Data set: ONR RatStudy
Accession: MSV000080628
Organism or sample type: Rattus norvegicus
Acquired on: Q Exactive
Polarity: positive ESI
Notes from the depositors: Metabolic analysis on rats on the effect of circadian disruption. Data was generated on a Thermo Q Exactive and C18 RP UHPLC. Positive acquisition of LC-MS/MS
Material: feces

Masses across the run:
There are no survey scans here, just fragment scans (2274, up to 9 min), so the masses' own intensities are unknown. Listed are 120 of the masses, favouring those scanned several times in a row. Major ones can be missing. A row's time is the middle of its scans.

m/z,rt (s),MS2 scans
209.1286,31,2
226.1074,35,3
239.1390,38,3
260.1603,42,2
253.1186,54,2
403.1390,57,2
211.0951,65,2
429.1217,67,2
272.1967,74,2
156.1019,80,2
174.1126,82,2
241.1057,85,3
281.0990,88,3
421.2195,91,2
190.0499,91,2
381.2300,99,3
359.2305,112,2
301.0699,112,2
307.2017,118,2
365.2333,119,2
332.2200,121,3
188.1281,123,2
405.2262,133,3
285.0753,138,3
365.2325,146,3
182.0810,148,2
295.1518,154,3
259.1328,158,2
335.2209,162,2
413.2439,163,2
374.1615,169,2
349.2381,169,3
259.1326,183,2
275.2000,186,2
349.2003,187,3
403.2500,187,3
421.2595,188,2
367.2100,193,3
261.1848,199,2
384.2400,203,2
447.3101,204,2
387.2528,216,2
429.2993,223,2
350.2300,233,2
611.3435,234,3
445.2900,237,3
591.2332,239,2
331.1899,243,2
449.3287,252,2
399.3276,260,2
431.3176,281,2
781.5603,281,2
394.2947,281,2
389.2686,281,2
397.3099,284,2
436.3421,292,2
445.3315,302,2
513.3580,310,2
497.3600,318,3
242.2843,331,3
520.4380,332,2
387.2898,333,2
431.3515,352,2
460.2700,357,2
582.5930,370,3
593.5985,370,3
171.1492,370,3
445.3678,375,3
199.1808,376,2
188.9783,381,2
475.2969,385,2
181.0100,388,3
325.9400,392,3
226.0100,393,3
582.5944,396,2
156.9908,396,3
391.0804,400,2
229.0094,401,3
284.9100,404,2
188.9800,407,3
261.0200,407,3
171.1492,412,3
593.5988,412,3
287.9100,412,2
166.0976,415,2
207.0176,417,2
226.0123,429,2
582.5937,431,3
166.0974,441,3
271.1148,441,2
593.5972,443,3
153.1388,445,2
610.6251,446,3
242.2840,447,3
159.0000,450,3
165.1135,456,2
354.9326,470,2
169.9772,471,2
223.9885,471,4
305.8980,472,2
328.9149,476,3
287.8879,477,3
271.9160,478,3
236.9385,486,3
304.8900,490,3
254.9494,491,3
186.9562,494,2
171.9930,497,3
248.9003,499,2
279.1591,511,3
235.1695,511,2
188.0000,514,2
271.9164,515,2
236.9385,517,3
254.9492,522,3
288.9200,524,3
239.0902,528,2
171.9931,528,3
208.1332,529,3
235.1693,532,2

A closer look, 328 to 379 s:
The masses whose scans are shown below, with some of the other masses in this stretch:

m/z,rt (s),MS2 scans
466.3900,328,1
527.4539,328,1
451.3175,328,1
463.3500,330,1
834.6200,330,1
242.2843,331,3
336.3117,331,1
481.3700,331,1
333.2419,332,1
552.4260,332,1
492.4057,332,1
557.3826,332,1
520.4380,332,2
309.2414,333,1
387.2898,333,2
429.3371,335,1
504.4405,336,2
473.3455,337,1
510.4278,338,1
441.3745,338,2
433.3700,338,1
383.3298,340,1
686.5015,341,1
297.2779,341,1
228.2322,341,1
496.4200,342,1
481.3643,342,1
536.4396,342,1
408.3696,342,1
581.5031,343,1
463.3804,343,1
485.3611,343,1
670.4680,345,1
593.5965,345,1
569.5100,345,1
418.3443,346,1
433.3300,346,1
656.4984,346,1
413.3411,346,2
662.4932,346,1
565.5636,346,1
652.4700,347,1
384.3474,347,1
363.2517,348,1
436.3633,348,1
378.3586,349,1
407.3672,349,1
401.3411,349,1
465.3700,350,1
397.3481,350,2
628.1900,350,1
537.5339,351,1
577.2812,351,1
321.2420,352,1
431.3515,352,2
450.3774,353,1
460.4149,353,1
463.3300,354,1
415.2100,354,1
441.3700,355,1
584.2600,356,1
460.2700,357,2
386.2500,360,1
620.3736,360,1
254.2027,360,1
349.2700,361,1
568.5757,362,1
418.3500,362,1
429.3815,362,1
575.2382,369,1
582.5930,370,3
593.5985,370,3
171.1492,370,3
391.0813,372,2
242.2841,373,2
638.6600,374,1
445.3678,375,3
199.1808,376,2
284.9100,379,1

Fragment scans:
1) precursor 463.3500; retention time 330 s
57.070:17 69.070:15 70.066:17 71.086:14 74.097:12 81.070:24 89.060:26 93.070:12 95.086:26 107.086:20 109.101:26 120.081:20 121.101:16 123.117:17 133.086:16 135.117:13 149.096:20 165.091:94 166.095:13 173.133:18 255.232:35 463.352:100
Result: Fragments with one fitting formula: 173.133 C13H17+, 135.117 C10H15+, 123.117 C9H15+, 120.081 C8H10N+, 109.101 C8H13+, 107.086 C8H11+, 95.086 C7H11+, 93.070 C7H9+, 89.060 C4H9O2+, 81.070 C6H9+, 74.097 C4H12N+, 71.086 C5H11+, 70.066 C4H8N+, 69.070 C5H9+, 57.070 C4H9+. Often a marker: 120.081 (phenylalanine immonium), 89.060 (polyethylene glycol unit), 70.066 (proline immonium); isomers are possible. Formula: undetermined. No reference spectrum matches.

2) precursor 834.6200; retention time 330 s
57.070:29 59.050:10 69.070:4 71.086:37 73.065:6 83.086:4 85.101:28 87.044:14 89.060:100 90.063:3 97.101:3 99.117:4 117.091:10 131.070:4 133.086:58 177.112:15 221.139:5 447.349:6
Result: Likely formula C41H84O15 ([M+NH4]+, ion C41H88NO15+). Confidence 0.82. Class: Organooxygen compounds.
Chance of each structure for C41H84O15 [M+NH4]+:
0.28 CCCCCCCCCCCCCOCCOCCOCCOCCOCCOCCOCCOCCOCCOCCOCCOCCOCCOCCO
0.06 CC(C)CCCCCCCCCCOCCOCCOCCOCCOCCOCCOCCOCCOCCOCCOCCOCCOCCOCCO
0.66 none of these
Peak assignments:
447.349 = C28H47O4+
221.139 = C10H21O5+
177.112 = C8H17O4+
131.070 = C6H11O3+
117.091 = C6H13O2+
99.117 = C7H15+
89.060 = C4H9O2+
87.044 = C4H7O2+
85.101 = C6H13+
73.065 = C4H9O+
71.086 = C5H11+
69.070 = C5H9+
59.050 = C3H7O+
57.070 = C4H9+

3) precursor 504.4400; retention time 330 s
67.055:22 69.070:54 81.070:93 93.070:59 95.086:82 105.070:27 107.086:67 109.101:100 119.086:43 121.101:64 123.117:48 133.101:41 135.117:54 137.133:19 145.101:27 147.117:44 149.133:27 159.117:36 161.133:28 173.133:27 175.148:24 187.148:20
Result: Likely formula C32H54O3 ([M+NH4]+, ion C32H58NO3+). Confidence 0.80.
Peak assignments:
187.148 = C14H19+
175.148 = C13H19+
173.133 = C13H17+
161.133 = C12H17+
159.117 = C12H15+
149.133 = C11H17+
147.117 = C11H15+
145.101 = C11H13+
137.133 = C10H17+
135.117 = C10H15+
123.117 = C9H15+
119.086 = C9H11+
109.101 = C8H13+
107.086 = C8H11+
105.070 = C8H9+
95.086 = C7H11+
93.070 = C7H9+
81.070 = C6H9+
69.070 = C5H9+
67.055 = C5H7+

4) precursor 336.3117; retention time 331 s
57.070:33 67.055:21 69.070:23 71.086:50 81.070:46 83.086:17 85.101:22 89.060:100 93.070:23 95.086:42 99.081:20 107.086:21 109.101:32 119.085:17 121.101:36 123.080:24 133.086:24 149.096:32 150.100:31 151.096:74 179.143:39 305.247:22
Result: Likely Triethylene Glycol Monododecyl Ether, CCCCCCCCCCCCOCCOCCOCCO or a close isomer (C18H38O4, [M+NH4]+). This scan alone may not settle the call. Confidence 0.70.
Chance of each structure for C18H38O4 [M+NH4]+:
0.43 Triethylene Glycol Monododecyl Ether, CCCCCCCCCCCCOCCOCCOCCO
0.03 2-[2-[2-(10-methylundecoxy)ethoxy]ethoxy]ethanol, CC(C)CCCCCCCCCOCCOCCOCCO
0.54 none of these
Peak assignments:
179.143 = C12H19O+
151.096 = C6H15O4+
123.080 = C8H11O+
119.085 = C9H11+
109.101 = C8H13+
107.086 = C8H11+
99.081 = C6H11O+
95.086 = C7H11+
93.070 = C7H9+
85.101 = C6H13+
83.086 = C6H11+
81.070 = C6H9+
71.086 = C5H11+
69.070 = C5H9+
67.055 = C5H7+
57.070 = C4H9+

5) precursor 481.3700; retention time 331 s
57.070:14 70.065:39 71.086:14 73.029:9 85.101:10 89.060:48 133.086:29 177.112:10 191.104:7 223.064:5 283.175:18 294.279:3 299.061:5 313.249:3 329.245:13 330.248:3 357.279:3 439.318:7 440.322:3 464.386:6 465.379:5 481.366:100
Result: Fragments with one fitting formula: 89.060 C4H9O2+, 85.101 C6H13+, 73.029 C3H5O2+, 71.086 C5H11+, 70.065 C4H8N+, 57.070 C4H9+. Often a marker: 89.060 (polyethylene glycol unit), 70.065 (proline immonium); isomers are possible. Formula: undetermined. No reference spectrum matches.

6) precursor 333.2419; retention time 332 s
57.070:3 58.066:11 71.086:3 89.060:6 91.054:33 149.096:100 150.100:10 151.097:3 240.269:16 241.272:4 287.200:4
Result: Fragments with one fitting formula: 91.054 C7H7+, 89.060 C4H9O2+, 58.066 C3H8N+. Often a marker: 91.054 (benzyl or tropylium); isomers are possible. Formula: undetermined. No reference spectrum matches.

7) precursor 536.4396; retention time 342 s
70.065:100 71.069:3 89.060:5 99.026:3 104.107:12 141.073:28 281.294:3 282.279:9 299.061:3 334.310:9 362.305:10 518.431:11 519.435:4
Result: Ion formula probably C31H58N3O4+. Confidence 0.57.
Peak assignments:
518.431 = C31H56N3O3+
362.305 = C23H40NO2+
334.310 = C22H40NO+
282.279 = C18H36NO+
104.107 = C5H14NO+
70.065 = C4H8N+

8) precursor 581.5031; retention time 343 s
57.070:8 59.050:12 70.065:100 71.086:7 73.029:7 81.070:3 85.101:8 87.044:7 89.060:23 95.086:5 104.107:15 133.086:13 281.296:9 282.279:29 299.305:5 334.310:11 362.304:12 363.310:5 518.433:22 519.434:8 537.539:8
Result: Fragments with one fitting formula: 104.107 C5H14NO+, 89.060 C4H9O2+, 87.044 C4H7O2+, 85.101 C6H13+, 73.029 C3H5O2+, 71.086 C5H11+, 70.065 C4H8N+, 59.050 C3H7O+, 57.070 C4H9+. Often a marker: 104.107 (choline), 89.060 (polyethylene glycol unit), 70.065 (proline immonium); isomers are possible. Formula: undetermined. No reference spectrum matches.

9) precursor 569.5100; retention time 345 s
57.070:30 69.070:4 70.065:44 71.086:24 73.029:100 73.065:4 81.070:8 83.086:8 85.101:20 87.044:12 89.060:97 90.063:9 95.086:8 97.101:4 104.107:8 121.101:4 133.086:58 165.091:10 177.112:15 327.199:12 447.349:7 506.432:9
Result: Fragments with one fitting formula: 104.107 C5H14NO+, 95.086 C7H11+, 89.060 C4H9O2+, 87.044 C4H7O2+, 85.101 C6H13+, 83.086 C6H11+, 81.070 C6H9+, 73.029 C3H5O2+, 71.086 C5H11+, 70.065 C4H8N+, 57.070 C4H9+. Often a marker: 89.060 (polyethylene glycol unit), 70.065 (proline immonium); isomers are possible. Formula: undetermined. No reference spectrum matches.

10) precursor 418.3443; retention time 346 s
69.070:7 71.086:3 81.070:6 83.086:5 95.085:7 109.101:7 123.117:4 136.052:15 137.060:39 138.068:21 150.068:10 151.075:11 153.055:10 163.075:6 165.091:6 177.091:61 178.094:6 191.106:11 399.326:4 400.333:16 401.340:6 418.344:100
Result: Neutral losses: H2O to 400.333. Fragments with one fitting formula: 123.117 C9H15+, 109.101 C8H13+, 95.085 C7H11+, 83.086 C6H11+, 81.070 C6H9+, 71.086 C5H11+, 69.070 C5H9+. Formula candidates: C23H49NO3P+, score 0.15. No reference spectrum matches.

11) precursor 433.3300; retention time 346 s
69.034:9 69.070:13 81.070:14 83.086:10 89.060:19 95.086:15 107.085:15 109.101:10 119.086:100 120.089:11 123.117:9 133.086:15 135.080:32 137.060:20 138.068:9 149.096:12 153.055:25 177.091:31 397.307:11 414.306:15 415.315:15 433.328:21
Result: Ion formula probably C27H45O4+. This scan alone may not settle the call. Confidence 0.87.
Peak assignments:
433.328 = C27H45O4+ (precursor)
177.091 = C11H13O2+
153.055 = C8H9O3+
149.096 = C10H13O+
137.060 = C8H9O2+
135.080 = C9H11O+
123.117 = C9H15+
119.086 = C9H11+
109.101 = C8H13+
107.085 = C8H11+
95.086 = C7H11+
83.086 = C6H11+
81.070 = C6H9+
69.070 = C5H9+
69.034 = C4H5O+

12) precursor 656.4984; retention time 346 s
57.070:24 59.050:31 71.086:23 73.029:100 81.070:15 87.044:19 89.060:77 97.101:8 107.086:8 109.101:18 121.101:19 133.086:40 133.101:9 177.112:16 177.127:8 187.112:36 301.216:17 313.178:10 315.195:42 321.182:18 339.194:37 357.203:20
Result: Likely formula C33H66O11 ([M+NH4]+, ion C33H70NO11+). This scan alone may not settle the call. Confidence 0.73.
Peak assignments:
339.194 = C22H27O3+
315.195 = C20H27O3+
313.178 = C20H25O3+
301.216 = C20H29O2+
187.112 = C13H15O+
177.127 = C12H17O+
177.112 = C8H17O4+
109.101 = C8H13+
107.086 = C8H11+
97.101 = C7H13+
89.060 = C4H9O2+
87.044 = C4H7O2+
81.070 = C6H9+
73.029 = C3H5O2+
71.086 = C5H11+
59.050 = C3H7O+
57.070 = C4H9+

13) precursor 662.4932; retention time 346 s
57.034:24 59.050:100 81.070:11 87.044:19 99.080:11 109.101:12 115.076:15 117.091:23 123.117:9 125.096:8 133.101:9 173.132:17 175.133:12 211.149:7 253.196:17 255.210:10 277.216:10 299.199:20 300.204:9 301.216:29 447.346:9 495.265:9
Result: Fragments with one fitting formula: 173.132 C13H17+, 123.117 C9H15+, 109.101 C8H13+, 87.044 C4H7O2+, 81.070 C6H9+, 59.050 C3H7O+, 57.034 C3H5O+. Formula: undetermined. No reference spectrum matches.

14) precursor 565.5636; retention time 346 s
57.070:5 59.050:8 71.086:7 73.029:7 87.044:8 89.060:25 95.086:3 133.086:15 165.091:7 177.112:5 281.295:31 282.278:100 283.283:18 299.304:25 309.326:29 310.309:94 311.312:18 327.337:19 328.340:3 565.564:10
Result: Likely N-[2-(hexadecanoylamino)ethyl]octadecanamide, CCCCCCCCCCCCCCCCCC(=O)NCCNC(=O)CCCCCCCCCCCCCCC or a close isomer (C36H72N2O2, [M+H]+). Confidence 0.71.
Peak assignments:
565.564 = C36H73N2O2+ (precursor)
327.337 = C20H43N2O+
310.309 = C20H40NO+
309.326 = C20H41N2+
299.304 = C18H39N2O+
282.278 = C18H36NO+
281.295 = C18H37N2+
165.091 = C10H13O2+
87.044 = C4H7O2+
73.029 = C3H5O2+
71.086 = C5H11+
59.050 = C3H7O+
57.070 = C4H9+

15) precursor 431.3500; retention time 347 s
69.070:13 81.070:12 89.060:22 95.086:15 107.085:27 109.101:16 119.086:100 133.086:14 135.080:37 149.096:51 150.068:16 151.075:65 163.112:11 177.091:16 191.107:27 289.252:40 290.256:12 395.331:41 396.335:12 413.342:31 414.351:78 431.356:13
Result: Ion formula C28H47O3+; adduct and structure open. This scan alone may not settle the call. Confidence 0.93.
Peak assignments:
431.356 = C28H47O3+ (precursor)
414.351 = C28H46O2+•
413.342 = C28H45O2+
395.331 = C28H43O+
289.252 = C20H33O+
191.107 = C12H15O2+
177.091 = C11H13O2+
163.112 = C11H15O+
151.075 = C9H11O2+
150.068 = C9H10O2+•
149.096 = C10H13O+
135.080 = C9H11O+
119.086 = C9H11+
109.101 = C8H13+
107.085 = C8H11+
95.086 = C7H11+
81.070 = C6H9+
69.070 = C5H9+

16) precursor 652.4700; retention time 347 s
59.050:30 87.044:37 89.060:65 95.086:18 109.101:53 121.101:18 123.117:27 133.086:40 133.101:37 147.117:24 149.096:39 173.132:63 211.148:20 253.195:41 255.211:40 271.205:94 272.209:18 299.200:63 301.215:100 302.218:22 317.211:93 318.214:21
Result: Fragments with one fitting formula: 173.132 C13H17+, 147.117 C11H15+, 123.117 C9H15+, 109.101 C8H13+, 95.086 C7H11+, 89.060 C4H9O2+, 87.044 C4H7O2+, 59.050 C3H7O+. Often a marker: 89.060 (polyethylene glycol unit); isomers are possible. Formula: undetermined. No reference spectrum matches.

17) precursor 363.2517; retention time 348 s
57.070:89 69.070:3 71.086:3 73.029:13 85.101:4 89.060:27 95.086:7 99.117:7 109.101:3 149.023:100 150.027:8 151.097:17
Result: [M+H]+ of C22H34O4; a weak lead is Diheptyl phthalate, CCCCCCCOC(=O)c1ccccc1C(=O)OCCCCCCC or something close to it. Confidence 0.62. Class: Benzene and substituted derivatives.
Peak assignments:
151.097 = C6H15O4+
149.023 = C8H5O3+
99.117 = C7H15+
95.086 = C7H11+
73.029 = C3H5O2+
57.070 = C4H9+

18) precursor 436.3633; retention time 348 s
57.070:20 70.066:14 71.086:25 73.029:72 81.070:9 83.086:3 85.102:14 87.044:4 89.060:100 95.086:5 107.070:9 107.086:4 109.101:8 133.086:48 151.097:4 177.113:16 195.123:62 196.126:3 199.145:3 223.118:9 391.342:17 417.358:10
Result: Likely formula C23H46O6 ([M+NH4]+, ion C23H50NO6+). Confidence 0.89. Class: Carboxylic acids and derivatives.
Chance of each structure for C23H46O6 [M+NH4]+:
0.21 CCCCCCCCCCCCCCOCCOCCOCCOCCOC=O (in silico)
0.79 none of these
Peak assignments:
391.342 = C22H47O5+
223.118 = C9H19O6+
195.123 = C8H19O5+
109.101 = C8H13+
107.086 = C8H11+
107.070 = C4H11O3+
95.086 = C7H11+
87.044 = C4H7O2+
85.102 = C6H13+
81.070 = C6H9+
73.029 = C3H5O2+
71.086 = C5H11+
57.070 = C4H9+

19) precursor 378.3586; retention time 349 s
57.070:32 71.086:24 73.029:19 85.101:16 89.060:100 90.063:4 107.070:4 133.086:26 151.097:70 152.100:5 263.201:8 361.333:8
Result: [M+NH4]+ of C21H44O4; a weak lead is 2-[2-(2-pentadecoxyethoxy)ethoxy]ethanol, CCCCCCCCCCCCCCCOCCOCCOCCO or something close to it. Confidence 0.63. Class: Organooxygen compounds.
Peak assignments:
361.333 = C21H45O4+
151.097 = C6H15O4+
85.101 = C6H13+
73.029 = C3H5O2+
71.086 = C5H11+
57.070 = C4H9+

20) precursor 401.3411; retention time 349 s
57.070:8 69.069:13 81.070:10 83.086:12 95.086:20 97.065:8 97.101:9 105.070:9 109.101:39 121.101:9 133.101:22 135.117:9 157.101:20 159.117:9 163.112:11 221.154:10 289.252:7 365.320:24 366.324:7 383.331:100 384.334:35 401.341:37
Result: Likely formula C27H44O2 ([M+H]+, ion C27H45O2+). Confidence 0.85. Class: Steroids and steroid derivatives.
Peak assignments:
401.341 = C27H45O2+ (precursor)
383.331 = C27H43O+
365.320 = C27H41+
289.252 = C20H33O+
221.154 = C14H21O2+
163.112 = C11H15O+
159.117 = C12H15+
157.101 = C12H13+
135.117 = C10H15+
109.101 = C8H13+
105.070 = C8H9+
97.101 = C7H13+
97.065 = C6H9O+
95.086 = C7H11+
83.086 = C6H11+
81.070 = C6H9+
69.069 = C5H9+
57.070 = C4H9+

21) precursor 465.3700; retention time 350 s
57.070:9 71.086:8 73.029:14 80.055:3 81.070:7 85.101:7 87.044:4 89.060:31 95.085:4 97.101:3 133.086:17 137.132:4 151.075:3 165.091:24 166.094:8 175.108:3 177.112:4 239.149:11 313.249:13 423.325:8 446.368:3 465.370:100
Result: Ion formula probably C30H50NaO2+. This ion alone may not settle the call. Confidence 0.71.
Peak assignments:
465.370 = C30H50NaO2+ (precursor)
423.325 = C27H44NaO2+
313.249 = C20H34NaO+
175.108 = C10H16NaO+
165.091 = C10H13O2+
151.075 = C9H11O2+
137.132 = C10H17+
97.101 = C7H13+
95.085 = C7H11+
87.044 = C4H7O2+
85.101 = C6H13+
81.070 = C6H9+
73.029 = C3H5O2+
71.086 = C5H11+
57.070 = C4H9+

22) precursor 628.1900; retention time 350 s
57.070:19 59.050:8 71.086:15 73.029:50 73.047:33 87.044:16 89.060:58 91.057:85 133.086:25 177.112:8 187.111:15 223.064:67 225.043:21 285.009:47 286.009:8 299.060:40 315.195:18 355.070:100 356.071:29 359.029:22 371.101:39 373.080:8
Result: Likely siloxane background ion. Confidence 0.95.

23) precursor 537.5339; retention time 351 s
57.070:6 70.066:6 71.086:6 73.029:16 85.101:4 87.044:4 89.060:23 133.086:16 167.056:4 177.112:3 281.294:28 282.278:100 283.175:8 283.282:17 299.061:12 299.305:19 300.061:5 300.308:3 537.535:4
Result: [M+H]+ of C34H68N2O2; a weak lead is N-[2-(hexadecanoylamino)ethyl]hexadecanamide, CCCCCCCCCCCCCCCC(=O)NCCNC(=O)CCCCCCCCCCCCCCC or something close to it. Confidence 0.67. Class: Fatty Acyls.
Peak assignments:
537.535 = C34H69N2O2+ (precursor)
299.305 = C18H39N2O+
282.278 = C18H36NO+
281.294 = C18H37N2+
73.029 = C3H5O2+
71.086 = C5H11+
70.066 = C4H8N+
57.070 = C4H9+

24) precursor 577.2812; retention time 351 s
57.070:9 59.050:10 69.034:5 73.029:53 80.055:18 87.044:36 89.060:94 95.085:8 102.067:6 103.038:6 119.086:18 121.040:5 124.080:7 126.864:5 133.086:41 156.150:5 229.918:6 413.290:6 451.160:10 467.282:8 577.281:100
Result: Fragments with one fitting formula: 119.086 C9H11+, 103.038 C4H7O3+, 95.085 C7H11+, 89.060 C4H9O2+, 87.044 C4H7O2+, 73.029 C3H5O2+, 59.050 C3H7O+, 57.070 C4H9+. Often a marker: 89.060 (polyethylene glycol unit); isomers are possible. Formula: undetermined. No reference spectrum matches.

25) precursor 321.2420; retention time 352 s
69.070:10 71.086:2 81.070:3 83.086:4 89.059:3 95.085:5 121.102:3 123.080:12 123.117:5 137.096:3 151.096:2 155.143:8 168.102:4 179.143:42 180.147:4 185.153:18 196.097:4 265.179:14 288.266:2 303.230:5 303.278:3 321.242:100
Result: Ion formula C20H33O3+; adduct and structure open. This scan alone may not settle the call. Confidence 0.96.
Peak assignments:
321.242 = C20H33O3+ (precursor)
303.230 = C20H31O2+
265.179 = C16H25O3+
185.153 = C11H21O2+
179.143 = C12H19O+
155.143 = C10H19O+
137.096 = C9H13O+
123.117 = C9H15+
123.080 = C8H11O+
95.085 = C7H11+
83.086 = C6H11+
81.070 = C6H9+
71.086 = C5H11+
69.070 = C5H9+

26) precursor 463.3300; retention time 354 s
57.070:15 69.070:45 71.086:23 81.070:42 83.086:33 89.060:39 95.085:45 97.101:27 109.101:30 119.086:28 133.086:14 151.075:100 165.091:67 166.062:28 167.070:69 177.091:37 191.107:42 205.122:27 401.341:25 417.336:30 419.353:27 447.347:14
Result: Fragments with one fitting formula: 119.086 C9H11+, 109.101 C8H13+, 97.101 C7H13+, 95.085 C7H11+, 89.060 C4H9O2+, 83.086 C6H11+, 81.070 C6H9+, 71.086 C5H11+, 69.070 C5H9+, 57.070 C4H9+. Often a marker: 89.060 (polyethylene glycol unit); isomers are possible. Formula: undetermined. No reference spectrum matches.

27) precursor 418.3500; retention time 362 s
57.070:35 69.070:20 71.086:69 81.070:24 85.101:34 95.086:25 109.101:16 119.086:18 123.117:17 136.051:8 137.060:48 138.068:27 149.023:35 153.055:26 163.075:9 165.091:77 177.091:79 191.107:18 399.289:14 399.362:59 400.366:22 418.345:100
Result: Fragments with one fitting formula: 123.117 C9H15+, 119.086 C9H11+, 109.101 C8H13+, 95.086 C7H11+, 85.101 C6H13+, 81.070 C6H9+, 71.086 C5H11+, 69.070 C5H9+, 57.070 C4H9+. Formula candidates: C23H48NO5+, score 0.24. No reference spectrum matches.

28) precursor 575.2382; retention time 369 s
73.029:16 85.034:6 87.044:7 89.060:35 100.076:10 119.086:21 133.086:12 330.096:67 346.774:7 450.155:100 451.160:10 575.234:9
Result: Fragments with one fitting formula: 119.086 C9H11+, 89.060 C4H9O2+, 87.044 C4H7O2+, 73.029 C3H5O2+. Often a marker: 89.060 (polyethylene glycol unit); isomers are possible. Formula: undetermined. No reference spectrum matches.

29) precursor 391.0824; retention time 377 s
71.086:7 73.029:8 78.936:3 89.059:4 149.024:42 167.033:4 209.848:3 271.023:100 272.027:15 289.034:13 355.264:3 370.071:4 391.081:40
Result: Likely formula C22H14O7 ([M+H]+, ion C22H15O7+). Confidence 0.75.
Peak assignments:
391.081 = C22H15O7+ (precursor)
289.034 = C14H9O7+
167.033 = C8H7O4+
149.024 = C8H5O3+
73.029 = C3H5O2+

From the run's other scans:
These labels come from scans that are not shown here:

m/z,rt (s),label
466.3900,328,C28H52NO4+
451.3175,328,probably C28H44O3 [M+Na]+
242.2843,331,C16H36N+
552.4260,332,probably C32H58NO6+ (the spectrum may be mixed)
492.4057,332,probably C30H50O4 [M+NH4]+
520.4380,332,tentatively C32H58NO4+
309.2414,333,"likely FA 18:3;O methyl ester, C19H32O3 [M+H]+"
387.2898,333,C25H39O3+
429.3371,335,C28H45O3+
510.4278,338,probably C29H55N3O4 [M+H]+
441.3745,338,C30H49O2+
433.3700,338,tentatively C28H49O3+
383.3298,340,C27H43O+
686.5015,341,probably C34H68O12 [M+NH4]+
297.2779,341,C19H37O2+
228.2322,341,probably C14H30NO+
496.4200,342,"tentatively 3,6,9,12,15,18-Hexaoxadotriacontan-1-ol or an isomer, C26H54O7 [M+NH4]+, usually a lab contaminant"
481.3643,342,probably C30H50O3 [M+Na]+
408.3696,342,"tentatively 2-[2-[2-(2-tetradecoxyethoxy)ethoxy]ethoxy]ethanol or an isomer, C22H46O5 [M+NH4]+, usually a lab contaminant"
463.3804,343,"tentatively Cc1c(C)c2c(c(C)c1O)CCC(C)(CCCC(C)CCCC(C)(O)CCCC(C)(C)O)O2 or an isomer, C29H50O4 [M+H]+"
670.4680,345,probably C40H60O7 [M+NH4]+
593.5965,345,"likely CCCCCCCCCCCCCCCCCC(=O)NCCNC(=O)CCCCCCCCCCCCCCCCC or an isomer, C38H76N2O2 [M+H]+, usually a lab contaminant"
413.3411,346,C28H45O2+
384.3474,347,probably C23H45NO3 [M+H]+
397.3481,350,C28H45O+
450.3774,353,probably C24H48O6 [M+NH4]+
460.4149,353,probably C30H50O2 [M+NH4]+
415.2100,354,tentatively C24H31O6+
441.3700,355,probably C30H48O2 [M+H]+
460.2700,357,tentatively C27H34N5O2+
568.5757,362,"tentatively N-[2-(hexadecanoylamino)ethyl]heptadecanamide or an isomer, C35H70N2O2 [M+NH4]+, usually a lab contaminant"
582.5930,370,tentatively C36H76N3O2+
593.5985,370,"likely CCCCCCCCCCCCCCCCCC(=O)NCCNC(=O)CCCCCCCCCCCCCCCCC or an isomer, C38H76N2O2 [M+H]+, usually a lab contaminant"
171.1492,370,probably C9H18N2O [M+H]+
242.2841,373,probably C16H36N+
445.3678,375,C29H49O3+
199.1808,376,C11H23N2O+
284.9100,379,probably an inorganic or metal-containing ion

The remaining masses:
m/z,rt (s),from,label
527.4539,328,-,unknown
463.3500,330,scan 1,unknown
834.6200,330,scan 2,probably C41H84O15 [M+NH4]+
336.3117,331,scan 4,"likely Triethylene Glycol Monododecyl Ether or an isomer, C18H38O4 [M+NH4]+, usually a lab contaminant"
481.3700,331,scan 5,unknown
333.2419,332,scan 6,unknown
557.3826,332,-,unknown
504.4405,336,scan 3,probably C32H54O3 [M+NH4]+
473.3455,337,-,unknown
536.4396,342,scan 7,tentatively C31H58N3O4+
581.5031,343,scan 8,unknown
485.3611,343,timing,probably [M+Na]+ of the molecule that gives 463.3804 (C29H50O4)
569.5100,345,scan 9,unknown
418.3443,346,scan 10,unknown
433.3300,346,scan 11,tentatively C27H45O4+
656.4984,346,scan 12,probably C33H66O11 [M+NH4]+
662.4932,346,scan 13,unknown
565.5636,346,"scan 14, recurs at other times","likely N-[2-(hexadecanoylamino)ethyl]octadecanamide or an isomer, C36H72N2O2 [M+H]+, usually a lab contaminant (perhaps background, or a peak's tail)"
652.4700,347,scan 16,unknown
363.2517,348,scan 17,"tentatively Diheptyl phthalate or an isomer, C22H34O4 [M+H]+, usually a lab contaminant"
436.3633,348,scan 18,probably C23H46O6 [M+NH4]+
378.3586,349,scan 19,"tentatively 2-[2-(2-pentadecoxyethoxy)ethoxy]ethanol or an isomer, C21H44O4 [M+NH4]+, usually a lab contaminant"
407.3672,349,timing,probably [M+H-2H2O]+ of the molecule that gives 460.4149 (C30H50O2)
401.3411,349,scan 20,probably C27H44O2 [M+H]+
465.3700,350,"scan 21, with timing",probably [M+Na]+ of the molecule that gives 460.4149 (C30H50O2)
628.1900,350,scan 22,probably a siloxane background ion
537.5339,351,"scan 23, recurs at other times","tentatively N-[2-(hexadecanoylamino)ethyl]hexadecanamide or an isomer, C34H68N2O2 [M+H]+, usually a lab contaminant (perhaps background, or a peak's tail)"
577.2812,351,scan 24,unknown
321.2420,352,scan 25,probably C20H33O3+
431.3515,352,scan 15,probably C28H47O3+
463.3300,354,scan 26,unknown
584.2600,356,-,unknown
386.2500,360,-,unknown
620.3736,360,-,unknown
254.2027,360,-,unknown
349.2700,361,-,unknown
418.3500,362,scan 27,unknown
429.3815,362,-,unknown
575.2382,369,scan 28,unknown
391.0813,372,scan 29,probably C22H14O7 [M+H]+
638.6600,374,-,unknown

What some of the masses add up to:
- At 343 s, 2 masses probably come from one molecule, tentatively Cc1c(C)c2c(c(C)c1O)CCC(C)(CCCC(C)CCCC(C)(O)CCCC(C)(C)O)O2 or an isomer (C29H50O4): 463.3804 [M+H]+ and 485.3611 [M+Na]+.
- At 353 s, 3 masses probably come from one molecule, C30H50O2: 460.4149 [M+NH4]+, 465.3700 [M+Na]+ and 407.3672 [M+H-2H2O]+.